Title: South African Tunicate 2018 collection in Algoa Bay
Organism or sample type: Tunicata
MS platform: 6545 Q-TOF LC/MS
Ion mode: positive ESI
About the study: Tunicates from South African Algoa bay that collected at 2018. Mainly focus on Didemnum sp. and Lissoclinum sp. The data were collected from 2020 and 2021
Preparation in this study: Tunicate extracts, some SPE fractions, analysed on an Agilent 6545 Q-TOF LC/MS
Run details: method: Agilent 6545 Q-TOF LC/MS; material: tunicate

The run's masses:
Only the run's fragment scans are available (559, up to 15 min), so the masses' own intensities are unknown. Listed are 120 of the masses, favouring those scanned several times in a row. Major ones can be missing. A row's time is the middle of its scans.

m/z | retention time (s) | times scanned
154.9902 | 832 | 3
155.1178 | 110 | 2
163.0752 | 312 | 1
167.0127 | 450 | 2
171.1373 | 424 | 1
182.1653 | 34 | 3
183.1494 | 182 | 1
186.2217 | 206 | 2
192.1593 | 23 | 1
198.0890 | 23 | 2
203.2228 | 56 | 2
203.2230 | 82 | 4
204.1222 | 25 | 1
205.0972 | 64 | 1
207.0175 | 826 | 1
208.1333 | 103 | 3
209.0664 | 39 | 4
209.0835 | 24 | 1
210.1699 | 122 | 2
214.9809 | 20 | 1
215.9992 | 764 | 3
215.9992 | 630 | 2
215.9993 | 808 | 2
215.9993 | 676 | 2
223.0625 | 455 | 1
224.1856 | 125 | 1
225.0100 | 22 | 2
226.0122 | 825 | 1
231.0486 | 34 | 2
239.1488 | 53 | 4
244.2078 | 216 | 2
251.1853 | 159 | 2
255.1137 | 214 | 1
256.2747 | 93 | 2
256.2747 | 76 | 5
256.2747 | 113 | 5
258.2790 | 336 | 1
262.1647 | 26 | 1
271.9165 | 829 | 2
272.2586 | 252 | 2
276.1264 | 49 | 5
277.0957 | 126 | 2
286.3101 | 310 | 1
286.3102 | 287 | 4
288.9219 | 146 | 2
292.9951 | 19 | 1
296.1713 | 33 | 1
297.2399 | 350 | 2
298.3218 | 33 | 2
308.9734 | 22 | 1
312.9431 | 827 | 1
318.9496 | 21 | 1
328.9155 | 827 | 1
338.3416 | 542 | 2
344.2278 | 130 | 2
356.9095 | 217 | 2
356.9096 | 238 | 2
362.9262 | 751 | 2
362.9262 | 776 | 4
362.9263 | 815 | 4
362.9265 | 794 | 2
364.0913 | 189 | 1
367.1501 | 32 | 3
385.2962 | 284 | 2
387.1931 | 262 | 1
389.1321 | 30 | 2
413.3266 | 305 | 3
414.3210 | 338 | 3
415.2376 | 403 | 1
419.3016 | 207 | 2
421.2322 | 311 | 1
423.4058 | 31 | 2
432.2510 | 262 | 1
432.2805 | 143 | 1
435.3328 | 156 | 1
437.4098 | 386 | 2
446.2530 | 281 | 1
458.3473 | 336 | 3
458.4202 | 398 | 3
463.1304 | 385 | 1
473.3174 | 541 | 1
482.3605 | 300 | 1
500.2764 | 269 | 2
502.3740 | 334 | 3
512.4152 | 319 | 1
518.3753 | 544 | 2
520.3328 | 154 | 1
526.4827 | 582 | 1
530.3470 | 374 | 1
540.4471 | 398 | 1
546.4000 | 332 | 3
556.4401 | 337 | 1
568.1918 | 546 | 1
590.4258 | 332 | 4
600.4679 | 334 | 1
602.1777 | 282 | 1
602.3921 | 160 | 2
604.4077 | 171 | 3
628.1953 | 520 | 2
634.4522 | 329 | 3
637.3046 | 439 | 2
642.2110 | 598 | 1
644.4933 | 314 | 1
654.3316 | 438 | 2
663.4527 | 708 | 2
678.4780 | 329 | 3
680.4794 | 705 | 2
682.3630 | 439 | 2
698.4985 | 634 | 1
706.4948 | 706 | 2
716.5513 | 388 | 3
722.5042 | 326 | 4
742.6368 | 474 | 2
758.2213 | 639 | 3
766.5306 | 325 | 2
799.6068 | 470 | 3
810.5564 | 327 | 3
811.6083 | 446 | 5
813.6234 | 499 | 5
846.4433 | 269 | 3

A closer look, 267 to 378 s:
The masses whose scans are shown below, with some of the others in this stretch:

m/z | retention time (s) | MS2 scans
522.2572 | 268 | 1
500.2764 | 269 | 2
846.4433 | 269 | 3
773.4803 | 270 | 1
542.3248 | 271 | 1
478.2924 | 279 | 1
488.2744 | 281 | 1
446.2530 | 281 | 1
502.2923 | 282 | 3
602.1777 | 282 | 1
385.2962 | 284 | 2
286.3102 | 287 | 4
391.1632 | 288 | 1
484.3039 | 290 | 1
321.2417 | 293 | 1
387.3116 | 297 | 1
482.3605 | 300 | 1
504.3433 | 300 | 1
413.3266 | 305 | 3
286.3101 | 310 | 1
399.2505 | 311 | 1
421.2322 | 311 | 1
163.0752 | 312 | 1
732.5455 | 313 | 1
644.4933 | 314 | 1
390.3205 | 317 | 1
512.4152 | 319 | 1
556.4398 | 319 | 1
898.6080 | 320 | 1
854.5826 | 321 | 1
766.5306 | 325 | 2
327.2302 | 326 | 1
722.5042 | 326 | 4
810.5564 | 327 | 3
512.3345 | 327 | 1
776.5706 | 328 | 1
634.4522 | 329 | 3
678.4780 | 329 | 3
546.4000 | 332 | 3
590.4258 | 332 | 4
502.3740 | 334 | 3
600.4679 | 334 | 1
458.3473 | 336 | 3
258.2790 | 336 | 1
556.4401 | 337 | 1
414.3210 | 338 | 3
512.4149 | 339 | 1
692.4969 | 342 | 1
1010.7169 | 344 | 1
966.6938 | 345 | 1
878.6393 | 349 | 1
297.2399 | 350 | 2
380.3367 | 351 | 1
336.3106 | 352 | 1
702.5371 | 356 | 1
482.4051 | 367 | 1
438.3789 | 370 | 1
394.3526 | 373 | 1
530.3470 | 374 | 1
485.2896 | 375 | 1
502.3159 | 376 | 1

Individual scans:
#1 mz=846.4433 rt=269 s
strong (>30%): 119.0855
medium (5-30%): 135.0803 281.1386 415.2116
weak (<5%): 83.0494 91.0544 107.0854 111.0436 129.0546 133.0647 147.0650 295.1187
Small ions: 135.0803 C9H11O+, 119.0855 C9H11+.

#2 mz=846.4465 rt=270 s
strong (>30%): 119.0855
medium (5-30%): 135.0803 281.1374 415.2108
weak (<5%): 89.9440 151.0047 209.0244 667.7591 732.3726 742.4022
Small ions: 135.0803 C9H11O+, 119.0855 C9H11+.

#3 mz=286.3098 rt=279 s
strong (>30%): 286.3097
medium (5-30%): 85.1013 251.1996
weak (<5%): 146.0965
The ion is C18H40NO+.
Peaks:
85.1013 C6H13+
286.3097 precursor

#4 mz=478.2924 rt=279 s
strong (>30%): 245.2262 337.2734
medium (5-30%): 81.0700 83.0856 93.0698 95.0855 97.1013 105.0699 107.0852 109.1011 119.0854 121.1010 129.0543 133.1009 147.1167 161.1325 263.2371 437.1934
LPE 18:2, C23H44NO7P, [M+H]+; lysophosphatidylethanolamine by its class-specific fragments.
Peaks:
81.0700 C6H9+
83.0856 C6H11+
93.0698 C7H9+
95.0855 C7H11+
97.1013 C7H13+
105.0699 C8H9+
107.0852 C8H11+
109.1011 C8H13+
119.0854 C9H11+
121.1010 C9H13+
129.0543 C6H9O3+
133.1009 C10H13+
147.1167 C11H15+
161.1325 C12H17+
245.2262 C18H29+
263.2371 C18H31O+
337.2734 C21H37O3+

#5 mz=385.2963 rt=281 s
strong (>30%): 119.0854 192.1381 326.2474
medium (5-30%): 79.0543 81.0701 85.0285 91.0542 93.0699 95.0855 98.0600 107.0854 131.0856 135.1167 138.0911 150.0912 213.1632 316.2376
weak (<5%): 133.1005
Best ion formula, uncertain: C23H37N4O+.
Peaks:
79.0543 C6H7+
81.0701 C6H9+
91.0542 C7H7+
93.0699 C7H9+
95.0855 C7H11+
98.0600 C5H8NO+
107.0854 C8H11+
119.0854 C9H11+
131.0856 C10H11+
133.1005 C10H13+
135.1167 C10H15+
138.0911 C8H12NO+
150.0912 C9H12NO+
192.1381 C12H18NO+
213.1632 C16H21+
316.2376 C19H30N3O+ loss of C4H7N
326.2474 C22H32NO+ loss of CH5N3

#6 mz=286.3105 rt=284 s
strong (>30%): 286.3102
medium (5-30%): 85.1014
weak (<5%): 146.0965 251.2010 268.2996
Likely formula C18H39NO ([M+H]+, ion C18H40NO+).
Peaks:
85.1014 C6H13+
268.2996 C18H38N+ loss of H2O
286.3102 precursor
Structure candidates for C18H39NO [M+H]+, most likely first:
2-(hexadecan-2-ylamino)ethanol, CCCCCCCCCCCCCCC(C)NCCO, p=7%
N-octadecylhydroxylamine, CCCCCCCCCCCCCCCCCCNO, p=3%
other, p=90%

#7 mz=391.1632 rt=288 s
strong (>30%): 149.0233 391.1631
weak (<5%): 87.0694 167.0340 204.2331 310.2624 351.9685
Best ion formula, uncertain: C21H24N2NaO4+.
Peaks:
149.0233 C8H5O3+
167.0340 C8H7O4+
391.1631 precursor

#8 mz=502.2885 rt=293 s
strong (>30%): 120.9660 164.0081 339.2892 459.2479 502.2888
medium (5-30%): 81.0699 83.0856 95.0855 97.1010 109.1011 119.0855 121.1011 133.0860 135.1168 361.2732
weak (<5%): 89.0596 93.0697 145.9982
Likely formula C23H46NO7P ([M+Na]+, ion C23H46NNaO7P+). Likely class: Glycerophospholipids.
Peaks:
81.0699 C6H9+
83.0856 C6H11+
89.0596 C4H9O2+
95.0855 C7H11+
97.1010 C7H13+
109.1011 C8H13+
119.0855 C9H11+
121.1011 C9H13+
133.0860 C6H13O3+
135.1168 C10H15+
145.9982 C2H6NNaO3P+
164.0081 C2H8NNaO4P+
339.2892 C21H39O3+
459.2479 C21H41NaO7P+ loss of C2H5N
502.2888 precursor

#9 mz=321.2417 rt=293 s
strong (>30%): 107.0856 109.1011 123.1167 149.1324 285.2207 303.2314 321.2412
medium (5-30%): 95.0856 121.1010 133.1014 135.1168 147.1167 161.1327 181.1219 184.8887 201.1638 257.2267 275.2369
The ion is C20H33O3+. Likely class: Prenol lipids.
Peaks:
95.0856 C7H11+
107.0856 C8H11+
109.1011 C8H13+
121.1010 C9H13+
123.1167 C9H15+
133.1014 C10H13+
135.1168 C10H15+
147.1167 C11H15+
149.1324 C11H17+
161.1327 C12H17+
181.1219 C11H17O2+
201.1638 C15H21+
257.2267 C19H29+ loss of CH2O2 + H2O
275.2369 C19H31O+ loss of CH2O2
285.2207 C20H29O+ loss of 2 H2O
303.2314 C20H31O2+ loss of H2O
321.2412 precursor

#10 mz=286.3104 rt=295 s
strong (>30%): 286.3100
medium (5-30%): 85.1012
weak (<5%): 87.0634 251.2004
Best ion formula, uncertain: C18H40NO+.
Peaks:
85.1012 C6H13+
286.3100 precursor

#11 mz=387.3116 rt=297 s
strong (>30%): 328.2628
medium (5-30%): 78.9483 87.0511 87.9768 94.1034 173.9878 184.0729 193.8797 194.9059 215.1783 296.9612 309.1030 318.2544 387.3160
Ranked ion formulas (unconfirmed): C23H39N4O+, score 0.16.

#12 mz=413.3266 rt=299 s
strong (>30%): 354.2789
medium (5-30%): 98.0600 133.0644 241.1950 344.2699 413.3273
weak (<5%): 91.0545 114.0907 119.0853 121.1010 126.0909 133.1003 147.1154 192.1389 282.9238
Ranked ion formulas (unconfirmed): C25H41N4O+, score 0.56. The first would be C25H40N4O as [M+H]+. If C25H41N4O+: fragments: 354.2789 C24H36NO+, 344.2699 C21H34N3O+, 241.1950 C18H25+, 192.1389 C12H18NO+, 133.0644 C9H9O+, 98.0600 C5H8NO+.

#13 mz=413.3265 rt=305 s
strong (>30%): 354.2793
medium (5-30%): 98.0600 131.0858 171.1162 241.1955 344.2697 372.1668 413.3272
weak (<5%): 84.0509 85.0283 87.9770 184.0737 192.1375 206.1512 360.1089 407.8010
Small ions: 171.1162 C13H15+, 131.0858 C10H11+, 98.0600 C5H8NO+. Ranked ion formulas (unconfirmed): C25H41N4O+, score 0.18.

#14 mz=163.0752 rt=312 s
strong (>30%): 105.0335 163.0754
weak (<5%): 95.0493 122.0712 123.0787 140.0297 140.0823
The ion is C10H11O2+.
Peaks:
105.0335 C7H5O+ loss of C3H6O
163.0754 precursor
Structure candidates for C10H10O2 [M+H]+, most likely first:
Allyl benzoate, C=CCOC(=O)c1ccccc1, p=29%
Benzoylacetone, CC(=O)CC(=O)c1ccccc1, p=5%
other, p=66%

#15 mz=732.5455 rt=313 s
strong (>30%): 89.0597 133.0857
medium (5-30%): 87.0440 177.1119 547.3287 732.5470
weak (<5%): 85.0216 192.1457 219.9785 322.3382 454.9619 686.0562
[M+NH4]+ of C36H74O13; a weak lead is CCCCCCCCCCCCOCCOCCOCCOCCOCCOCCOCCOCCOCCOCCOCCOCCO or something close to it. Likely class: Organooxygen compounds.
Peaks:
87.0440 C4H7O2+
89.0597 C4H9O2+
133.0857 C6H13O3+
177.1119 C8H17O4+
732.5470 precursor

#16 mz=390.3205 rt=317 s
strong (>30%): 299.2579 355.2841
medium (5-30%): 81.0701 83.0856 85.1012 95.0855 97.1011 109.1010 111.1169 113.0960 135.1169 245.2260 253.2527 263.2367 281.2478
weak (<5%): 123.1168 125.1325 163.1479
Likely the lipid MG 18:1;O (C21H40O5, [M+NH4]+).
Peaks:
81.0701 C6H9+
83.0856 C6H11+
85.1012 C6H13+
95.0855 C7H11+
97.1011 C7H13+
109.1010 C8H13+
111.1169 C8H15+
113.0960 C7H13O+
123.1168 C9H15+
125.1325 C9H17+
135.1169 C10H15+
163.1479 C12H19+
245.2260 C18H29+
253.2527 C17H33O+
263.2367 C18H31O+
281.2478 C18H33O2+
299.2579 C18H35O3+ loss of C3H9NO2
355.2841 C21H39O4+ loss of H2O + NH3

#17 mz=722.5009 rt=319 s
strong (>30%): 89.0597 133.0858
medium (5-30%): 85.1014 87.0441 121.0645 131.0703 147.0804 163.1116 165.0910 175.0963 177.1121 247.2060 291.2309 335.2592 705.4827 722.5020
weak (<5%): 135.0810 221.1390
[M+NH4]+ of C37H68O12; a weak lead is CCCCCCCCCc1ccc(OCCOCCOCCOCCOCCOCCOCCOCCOCCOCCOCCO)cc1 or something close to it. Likely class: Phenol ethers.
Peaks:
85.1014 C6H13+
87.0441 C4H7O2+
89.0597 C4H9O2+
121.0645 C8H9O+
131.0703 C6H11O3+
133.0858 C6H13O3+
135.0810 C9H11O+
147.0804 C10H11O+
163.1116 C11H15O+
165.0910 C10H13O2+
175.0963 C8H15O4+
177.1121 C8H17O4+
221.1390 C10H21O5+
247.2060 C17H27O+
291.2309 C19H31O2+
335.2592 C21H35O3+
722.5020 precursor
Structure candidates for C37H68O12 [M+NH4]+, most likely first:
CCCCCCCCCc1ccc(OCCOCCOCCOCCOCCOCCOCCOCCOCCOCCOCCO)cc1, p=34%
CCCCCCC(C)(C)c1ccc(OCCOCCOCCOCCOCCOCCOCCOCCOCCOCCOCCO)cc1, p=9%
CCC(C)CCC(CC)c1ccc(OCCOCCOCCOCCOCCOCCOCCOCCOCCOCCOCCO)cc1, p=4%
other, p=53%

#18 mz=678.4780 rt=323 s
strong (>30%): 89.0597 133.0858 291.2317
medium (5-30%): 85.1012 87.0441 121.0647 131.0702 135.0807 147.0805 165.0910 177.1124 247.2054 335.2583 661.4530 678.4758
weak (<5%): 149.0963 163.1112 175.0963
[M+NH4]+ of C35H64O11; a weak lead is CCCCCCCCCc1ccc(OCCOCCOCCOCCOCCOCCOCCOCCOCCOCCO)cc1 or something close to it. Likely class: Phenol ethers.
Peaks:
85.1012 C6H13+
87.0441 C4H7O2+
89.0597 C4H9O2+
121.0647 C8H9O+
131.0702 C6H11O3+
133.0858 C6H13O3+
135.0807 C9H11O+
147.0805 C10H11O+
149.0963 C10H13O+
163.1112 C11H15O+
165.0910 C10H13O2+
177.1124 C8H17O4+
247.2054 C17H27O+
291.2317 C19H31O2+
335.2583 C21H35O3+
661.4530 C35H65O11+ loss of NH3
678.4758 precursor
Structure candidates for C35H64O11 [M+NH4]+, most likely first:
CCCCCCCCCc1ccc(OCCOCCOCCOCCOCCOCCOCCOCCOCCOCCO)cc1, p=18%
CCCCCCC(C)(C)c1ccc(OCCOCCOCCOCCOCCOCCOCCOCCOCCOCCO)cc1, p=14%
CC(C)CC(C)CC(C)c1ccc(OCCOCCOCCOCCOCCOCCOCCOCCOCCOCCO)cc1, p=6%
other, p=62%

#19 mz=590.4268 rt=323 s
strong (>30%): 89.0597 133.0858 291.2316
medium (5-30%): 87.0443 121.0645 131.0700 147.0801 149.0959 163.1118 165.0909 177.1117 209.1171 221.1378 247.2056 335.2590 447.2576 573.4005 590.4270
[M+NH4]+ of C31H56O9; a weak lead is CCCCCCCCCc1ccc(OCCOCCOCCOCCOCCOCCOCCOCCO)cc1 or something close to it. Likely class: Phenol ethers.
Peaks:
87.0443 C4H7O2+
121.0645 C8H9O+
131.0700 C6H11O3+
147.0801 C10H11O+
149.0959 C10H13O+
163.1118 C11H15O+
165.0909 C10H13O2+
209.1171 C12H17O3+
247.2056 C17H27O+
291.2316 C19H31O2+
447.2576 C22H39O9+
573.4005 C31H57O9+ loss of NH3
590.4270 precursor
Structure candidates for C31H56O9 [M+NH4]+, most likely first:
CCCCCCCCCc1ccc(OCCOCCOCCOCCOCCOCCOCCOCCO)cc1, p=30%
CCCCCCC(C)(C)c1ccc(OCCOCCOCCOCCOCCOCCOCCOCCO)cc1, p=20%
other, p=50%

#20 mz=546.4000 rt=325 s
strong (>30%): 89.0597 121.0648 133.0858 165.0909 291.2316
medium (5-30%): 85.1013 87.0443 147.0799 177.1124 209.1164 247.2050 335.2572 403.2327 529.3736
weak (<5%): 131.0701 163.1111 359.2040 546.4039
[M+NH4]+ of C29H52O8; a weak lead is CCCCCCCCCc1ccc(OCCOCCOCCOCCOCCOCCOCCO)cc1 or something close to it. Likely class: Benzene and substituted derivatives.
Peaks:
85.1013 C6H13+
87.0443 C4H7O2+
121.0648 C8H9O+
131.0701 C6H11O3+
147.0799 C10H11O+
163.1111 C11H15O+
165.0909 C10H13O2+
209.1164 C12H17O3+
247.2050 C17H27O+
291.2316 C19H31O2+
403.2327 C20H35O8+
529.3736 C29H53O8+ loss of NH3
546.4039 precursor
Structure candidates for C29H52O8 [M+NH4]+, most likely first:
CCCCCCCCCc1ccc(OCCOCCOCCOCCOCCOCCOCCO)cc1, p=22%
CCCCCCC(C)(C)c1ccc(OCCOCCOCCOCCOCCOCCOCCO)cc1, p=18%
other, p=60%

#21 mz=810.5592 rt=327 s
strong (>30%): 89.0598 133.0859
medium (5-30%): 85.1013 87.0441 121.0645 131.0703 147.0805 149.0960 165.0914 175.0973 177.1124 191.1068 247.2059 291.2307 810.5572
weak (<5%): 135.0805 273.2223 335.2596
[M+NH4]+ of C41H76O14; a weak lead is CCCCCCCCCc1ccc(OCCOCCOCCOCCOCCOCCOCCOCCOCCOCCOCCOCCOCCO)cc1 or something close to it.
Peaks:
85.1013 C6H13+
87.0441 C4H7O2+
89.0598 C4H9O2+
121.0645 C8H9O+
131.0703 C6H11O3+
133.0859 C6H13O3+
135.0805 C9H11O+
147.0805 C10H11O+
149.0960 C10H13O+
165.0914 C10H13O2+
175.0973 C8H15O4+
177.1124 C8H17O4+
191.1068 C12H15O2+
247.2059 C17H27O+
273.2223 C19H29O+
291.2307 C19H31O2+
810.5572 precursor
Structure candidates for C41H76O14 [M+NH4]+, most likely first:
CCCCCCCCCc1ccc(OCCOCCOCCOCCOCCOCCOCCOCCOCCOCCOCCOCCOCCO)cc1, p=23%
CCCCCCC(C)(C)c1ccc(OCCOCCOCCOCCOCCOCCOCCOCCOCCOCCOCCOCCOCCO)cc1, p=5%
CCC(C)CCC(CC)c1ccc(OCCOCCOCCOCCOCCOCCOCCOCCOCCOCCOCCOCCOCCO)cc1, p=5%
CCCCCC(C)(CC)c1ccc(OCCOCCOCCOCCOCCOCCOCCOCCOCCOCCOCCOCCOCCO)cc1, p=3%
other, p=64%

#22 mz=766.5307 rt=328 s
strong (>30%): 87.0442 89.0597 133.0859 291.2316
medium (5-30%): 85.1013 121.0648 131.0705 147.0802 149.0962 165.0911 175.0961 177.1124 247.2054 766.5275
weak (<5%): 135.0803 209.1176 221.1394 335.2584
[M+NH4]+ of C39H72O13; a weak lead is CCCCCCCCCc1ccc(OCCOCCOCCOCCOCCOCCOCCOCCOCCOCCOCCOCCO)cc1 or something close to it.
Peaks:
85.1013 C6H13+
87.0442 C4H7O2+
89.0597 C4H9O2+
121.0648 C8H9O+
131.0705 C6H11O3+
133.0859 C6H13O3+
135.0803 C9H11O+
147.0802 C10H11O+
149.0962 C10H13O+
165.0911 C10H13O2+
175.0961 C8H15O4+
177.1124 C8H17O4+
209.1176 C12H17O3+
247.2054 C17H27O+
291.2316 C19H31O2+
766.5275 precursor
Structure candidates for C39H72O13 [M+NH4]+, most likely first:
CCCCCCCCCc1ccc(OCCOCCOCCOCCOCCOCCOCCOCCOCCOCCOCCOCCO)cc1, p=33%
CCCCCCC(C)(C)c1ccc(OCCOCCOCCOCCOCCOCCOCCOCCOCCOCCOCCOCCO)cc1, p=4%
other, p=63%

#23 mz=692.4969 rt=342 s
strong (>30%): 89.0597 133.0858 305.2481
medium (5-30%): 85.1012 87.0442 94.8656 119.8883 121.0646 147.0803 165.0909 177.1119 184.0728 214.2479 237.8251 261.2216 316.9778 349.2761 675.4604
Likely formula C36H66O11 ([M+NH4]+, ion C36H70NO11+).
Peaks:
85.1012 C6H13+
87.0442 C4H7O2+
89.0597 C4H9O2+
121.0646 C8H9O+
133.0858 C6H13O3+
147.0803 C10H11O+
165.0909 C10H13O2+
177.1119 C8H17O4+
261.2216 C18H29O+
305.2481 C20H33O2+
349.2761 C25H35N+•
Structure candidates for C36H66O11 [M+NH4]+, most likely first:
CCCCCCCCCCc1ccc(OCCOCCOCCOCCOCCOCCOCCOCCOCCOCCO)cc1 (in silico), p=17%
CCCCCCCCCCc1ccccc1OCCOCCOCCOCCOCCOCCOCCOCCOCCOCCO, p=4%
other, p=79%

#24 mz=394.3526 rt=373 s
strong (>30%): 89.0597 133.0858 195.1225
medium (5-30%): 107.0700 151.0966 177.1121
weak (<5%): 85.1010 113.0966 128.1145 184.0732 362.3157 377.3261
Likely formula C21H44O5 ([M+NH4]+, ion C21H48NO5+). Likely class: Organooxygen compounds.
Peaks:
107.0700 C4H11O3+
151.0966 C6H15O4+
195.1225 C8H19O5+
377.3261 C21H45O5+ loss of NH3
Structure candidates for C21H44O5 [M+NH4]+, most likely first:
2-[2-[2-(2-tridecoxyethoxy)ethoxy]ethoxy]ethanol, CCCCCCCCCCCCCOCCOCCOCCOCCO, p=13%
2-[2-[2-(2-tridecan-7-yloxyethoxy)ethoxy]ethoxy]ethanol, CCCCCCC(CCCCCC)OCCOCCOCCOCCO, p=6%
CCCCCCCCCCCC(C)OCCOCCOCCOCCO (in silico), p=4%
other, p=77%

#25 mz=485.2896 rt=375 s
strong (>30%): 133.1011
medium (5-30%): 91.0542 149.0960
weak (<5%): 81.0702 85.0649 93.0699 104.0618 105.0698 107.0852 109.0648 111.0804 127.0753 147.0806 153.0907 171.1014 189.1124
C29H40O6, [M+H]+: CCCc1ccc(C2OC(C(O)CO)C3OC(c4ccc(CCC)cc4)OC(CCC)C3O2)cc1 or an isomer (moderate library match). (Benzene and substituted derivatives).
Peaks:
91.0542 C7H7+
105.0698 C8H9+
111.0804 C7H11O+
133.1011 C10H13+
147.0806 C10H11O+
149.0960 C10H13O+
153.0907 C9H13O2+

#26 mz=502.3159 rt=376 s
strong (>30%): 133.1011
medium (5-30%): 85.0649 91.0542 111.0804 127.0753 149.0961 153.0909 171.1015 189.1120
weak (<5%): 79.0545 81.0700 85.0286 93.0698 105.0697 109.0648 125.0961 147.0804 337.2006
Appears at about the same time as scan 25, and the two masses fit one molecule, C29H40O6, as [M+H]+ there and [M+NH4]+ here. Level 3: C29H40O6 | [M+NH4]+ | CCCc1ccc(C2OC(C(O)CO)C3OC(c4ccc(CCC)cc4)OC(CCC)C3O2)cc1 or isomer. Compound class: Benzenoids / Benzene and substituted derivatives.
Peaks:
79.0545 C6H7+
85.0649 C5H9O+
91.0542 C7H7+
105.0697 C8H9+
109.0648 C7H9O+
133.1011 C10H13+
147.0804 C10H11O+
149.0961 C10H13O+
153.0909 C9H13O2+
171.1015 C9H15O3+
189.1120 C9H17O4+

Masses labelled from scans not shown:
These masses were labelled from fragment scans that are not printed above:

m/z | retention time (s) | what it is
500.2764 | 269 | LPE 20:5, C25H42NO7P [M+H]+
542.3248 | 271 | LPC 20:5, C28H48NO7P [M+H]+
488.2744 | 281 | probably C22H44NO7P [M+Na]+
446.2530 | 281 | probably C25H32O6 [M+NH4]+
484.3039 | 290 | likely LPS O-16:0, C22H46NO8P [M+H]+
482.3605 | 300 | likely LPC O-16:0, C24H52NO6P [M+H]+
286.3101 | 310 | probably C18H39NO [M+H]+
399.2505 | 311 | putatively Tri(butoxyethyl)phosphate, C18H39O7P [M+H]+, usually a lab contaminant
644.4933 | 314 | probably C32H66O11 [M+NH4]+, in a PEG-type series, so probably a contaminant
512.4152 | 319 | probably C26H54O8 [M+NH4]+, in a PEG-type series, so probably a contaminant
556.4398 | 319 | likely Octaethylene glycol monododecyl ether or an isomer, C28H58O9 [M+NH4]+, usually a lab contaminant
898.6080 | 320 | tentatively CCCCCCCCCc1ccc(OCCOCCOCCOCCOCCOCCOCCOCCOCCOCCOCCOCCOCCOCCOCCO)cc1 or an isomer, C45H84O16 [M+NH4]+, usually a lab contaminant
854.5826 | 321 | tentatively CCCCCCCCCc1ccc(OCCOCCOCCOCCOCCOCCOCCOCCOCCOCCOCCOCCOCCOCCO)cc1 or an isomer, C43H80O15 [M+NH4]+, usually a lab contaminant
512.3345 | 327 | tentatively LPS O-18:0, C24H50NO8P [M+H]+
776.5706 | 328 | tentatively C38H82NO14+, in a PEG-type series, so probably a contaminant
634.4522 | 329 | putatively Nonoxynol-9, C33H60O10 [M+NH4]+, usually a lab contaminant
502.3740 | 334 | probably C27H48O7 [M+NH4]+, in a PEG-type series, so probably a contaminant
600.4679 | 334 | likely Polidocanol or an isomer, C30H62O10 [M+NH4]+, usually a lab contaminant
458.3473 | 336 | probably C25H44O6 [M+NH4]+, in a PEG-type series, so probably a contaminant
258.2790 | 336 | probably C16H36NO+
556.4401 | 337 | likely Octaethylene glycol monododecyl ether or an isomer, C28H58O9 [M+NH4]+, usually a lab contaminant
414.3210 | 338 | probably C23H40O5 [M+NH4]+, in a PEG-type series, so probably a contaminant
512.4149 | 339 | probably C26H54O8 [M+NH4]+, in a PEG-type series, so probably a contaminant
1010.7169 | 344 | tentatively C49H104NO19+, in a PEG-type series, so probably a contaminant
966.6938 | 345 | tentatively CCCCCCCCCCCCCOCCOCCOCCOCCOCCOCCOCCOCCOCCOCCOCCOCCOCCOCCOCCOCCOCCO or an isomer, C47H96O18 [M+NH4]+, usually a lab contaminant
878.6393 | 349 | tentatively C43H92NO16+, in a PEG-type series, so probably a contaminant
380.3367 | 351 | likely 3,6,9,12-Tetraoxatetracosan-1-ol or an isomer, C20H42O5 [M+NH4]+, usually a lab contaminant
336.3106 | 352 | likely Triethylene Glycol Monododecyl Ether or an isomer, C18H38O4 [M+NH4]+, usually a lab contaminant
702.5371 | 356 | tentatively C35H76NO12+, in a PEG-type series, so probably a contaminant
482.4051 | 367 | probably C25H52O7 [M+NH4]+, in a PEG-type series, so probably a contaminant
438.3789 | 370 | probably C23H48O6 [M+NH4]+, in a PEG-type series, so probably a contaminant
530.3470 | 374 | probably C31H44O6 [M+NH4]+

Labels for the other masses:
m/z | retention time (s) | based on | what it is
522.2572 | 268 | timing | probably [M+Na]+ of the molecule that gives 500.2764 (LPE 20:5)
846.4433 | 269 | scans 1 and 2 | no label
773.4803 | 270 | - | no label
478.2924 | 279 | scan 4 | LPE 18:2, C23H44NO7P [M+H]+
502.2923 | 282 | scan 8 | probably C23H46NO7P [M+Na]+
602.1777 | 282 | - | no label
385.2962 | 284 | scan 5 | tentatively C23H37N4O+
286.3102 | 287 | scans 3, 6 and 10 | probably C18H39NO [M+H]+
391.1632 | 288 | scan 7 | tentatively C21H24N2NaO4+
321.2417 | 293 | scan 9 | C20H33O3+
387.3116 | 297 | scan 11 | no label
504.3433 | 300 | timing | probably [M+Na]+ of the molecule that gives 482.3605 (likely LPC O-16:0)
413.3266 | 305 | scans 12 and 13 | no label
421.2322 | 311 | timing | probably [M+Na]+ of the molecule that gives 399.2505 (putatively Tri(butoxyethyl)phosphate), usually a lab contaminant
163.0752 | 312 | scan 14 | C10H11O2+
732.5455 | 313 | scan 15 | tentatively CCCCCCCCCCCCOCCOCCOCCOCCOCCOCCOCCOCCOCCOCCOCCOCCO or an isomer, C36H74O13 [M+NH4]+, usually a lab contaminant
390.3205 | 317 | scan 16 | likely MG 18:1;O, C21H40O5 [M+NH4]+
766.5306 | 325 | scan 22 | tentatively CCCCCCCCCc1ccc(OCCOCCOCCOCCOCCOCCOCCOCCOCCOCCOCCOCCO)cc1 or an isomer, C39H72O13 [M+NH4]+, usually a lab contaminant
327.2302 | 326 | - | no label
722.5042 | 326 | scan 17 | tentatively CCCCCCCCCc1ccc(OCCOCCOCCOCCOCCOCCOCCOCCOCCOCCOCCO)cc1 or an isomer, C37H68O12 [M+NH4]+, usually a lab contaminant
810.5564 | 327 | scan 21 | tentatively CCCCCCCCCc1ccc(OCCOCCOCCOCCOCCOCCOCCOCCOCCOCCOCCOCCOCCO)cc1 or an isomer, C41H76O14 [M+NH4]+, usually a lab contaminant
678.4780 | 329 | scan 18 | tentatively CCCCCCCCCc1ccc(OCCOCCOCCOCCOCCOCCOCCOCCOCCOCCO)cc1 or an isomer, C35H64O11 [M+NH4]+, usually a lab contaminant
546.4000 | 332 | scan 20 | tentatively CCCCCCCCCc1ccc(OCCOCCOCCOCCOCCOCCOCCO)cc1 or an isomer, C29H52O8 [M+NH4]+, usually a lab contaminant
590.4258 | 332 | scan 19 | tentatively CCCCCCCCCc1ccc(OCCOCCOCCOCCOCCOCCOCCOCCO)cc1 or an isomer, C31H56O9 [M+NH4]+, usually a lab contaminant
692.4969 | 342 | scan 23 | probably C36H66O11 [M+NH4]+
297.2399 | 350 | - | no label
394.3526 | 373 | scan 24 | probably C21H44O5 [M+NH4]+, in a PEG-type series, so probably a contaminant
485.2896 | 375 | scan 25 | tentatively CCCc1ccc(C2OC(C(O)CO)C3OC(c4ccc(CCC)cc4)OC(CCC)C3O2)cc1 or an isomer, C29H40O6 [M+H]+
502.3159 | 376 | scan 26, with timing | probably [M+NH4]+ of the molecule that gives 485.2896 (C29H40O6)

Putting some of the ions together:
- At 269 s, 2 masses probably come from one molecule, LPE 20:5 (C25H42NO7P): 500.2764 [M+H]+ and 522.2572 [M+Na]+.
- At 300 s, 2 masses probably come from one molecule, likely LPC O-16:0 (C24H52NO6P): 482.3605 [M+H]+ and 504.3433 [M+Na]+.
- At 311 s, 2 masses probably come from one molecule, putatively Tri(butoxyethyl)phosphate (C18H39O7P), usually a lab contaminant: 399.2505 [M+H]+ and 421.2322 [M+Na]+.
- At 375 s, 2 masses probably come from one molecule, tentatively CCCc1ccc(C2OC(C(O)CO)C3OC(c4ccc(CCC)cc4)OC(CCC)C3O2)cc1 or an isomer (C29H40O6): 485.2896 [M+H]+ and 502.3159 [M+NH4]+.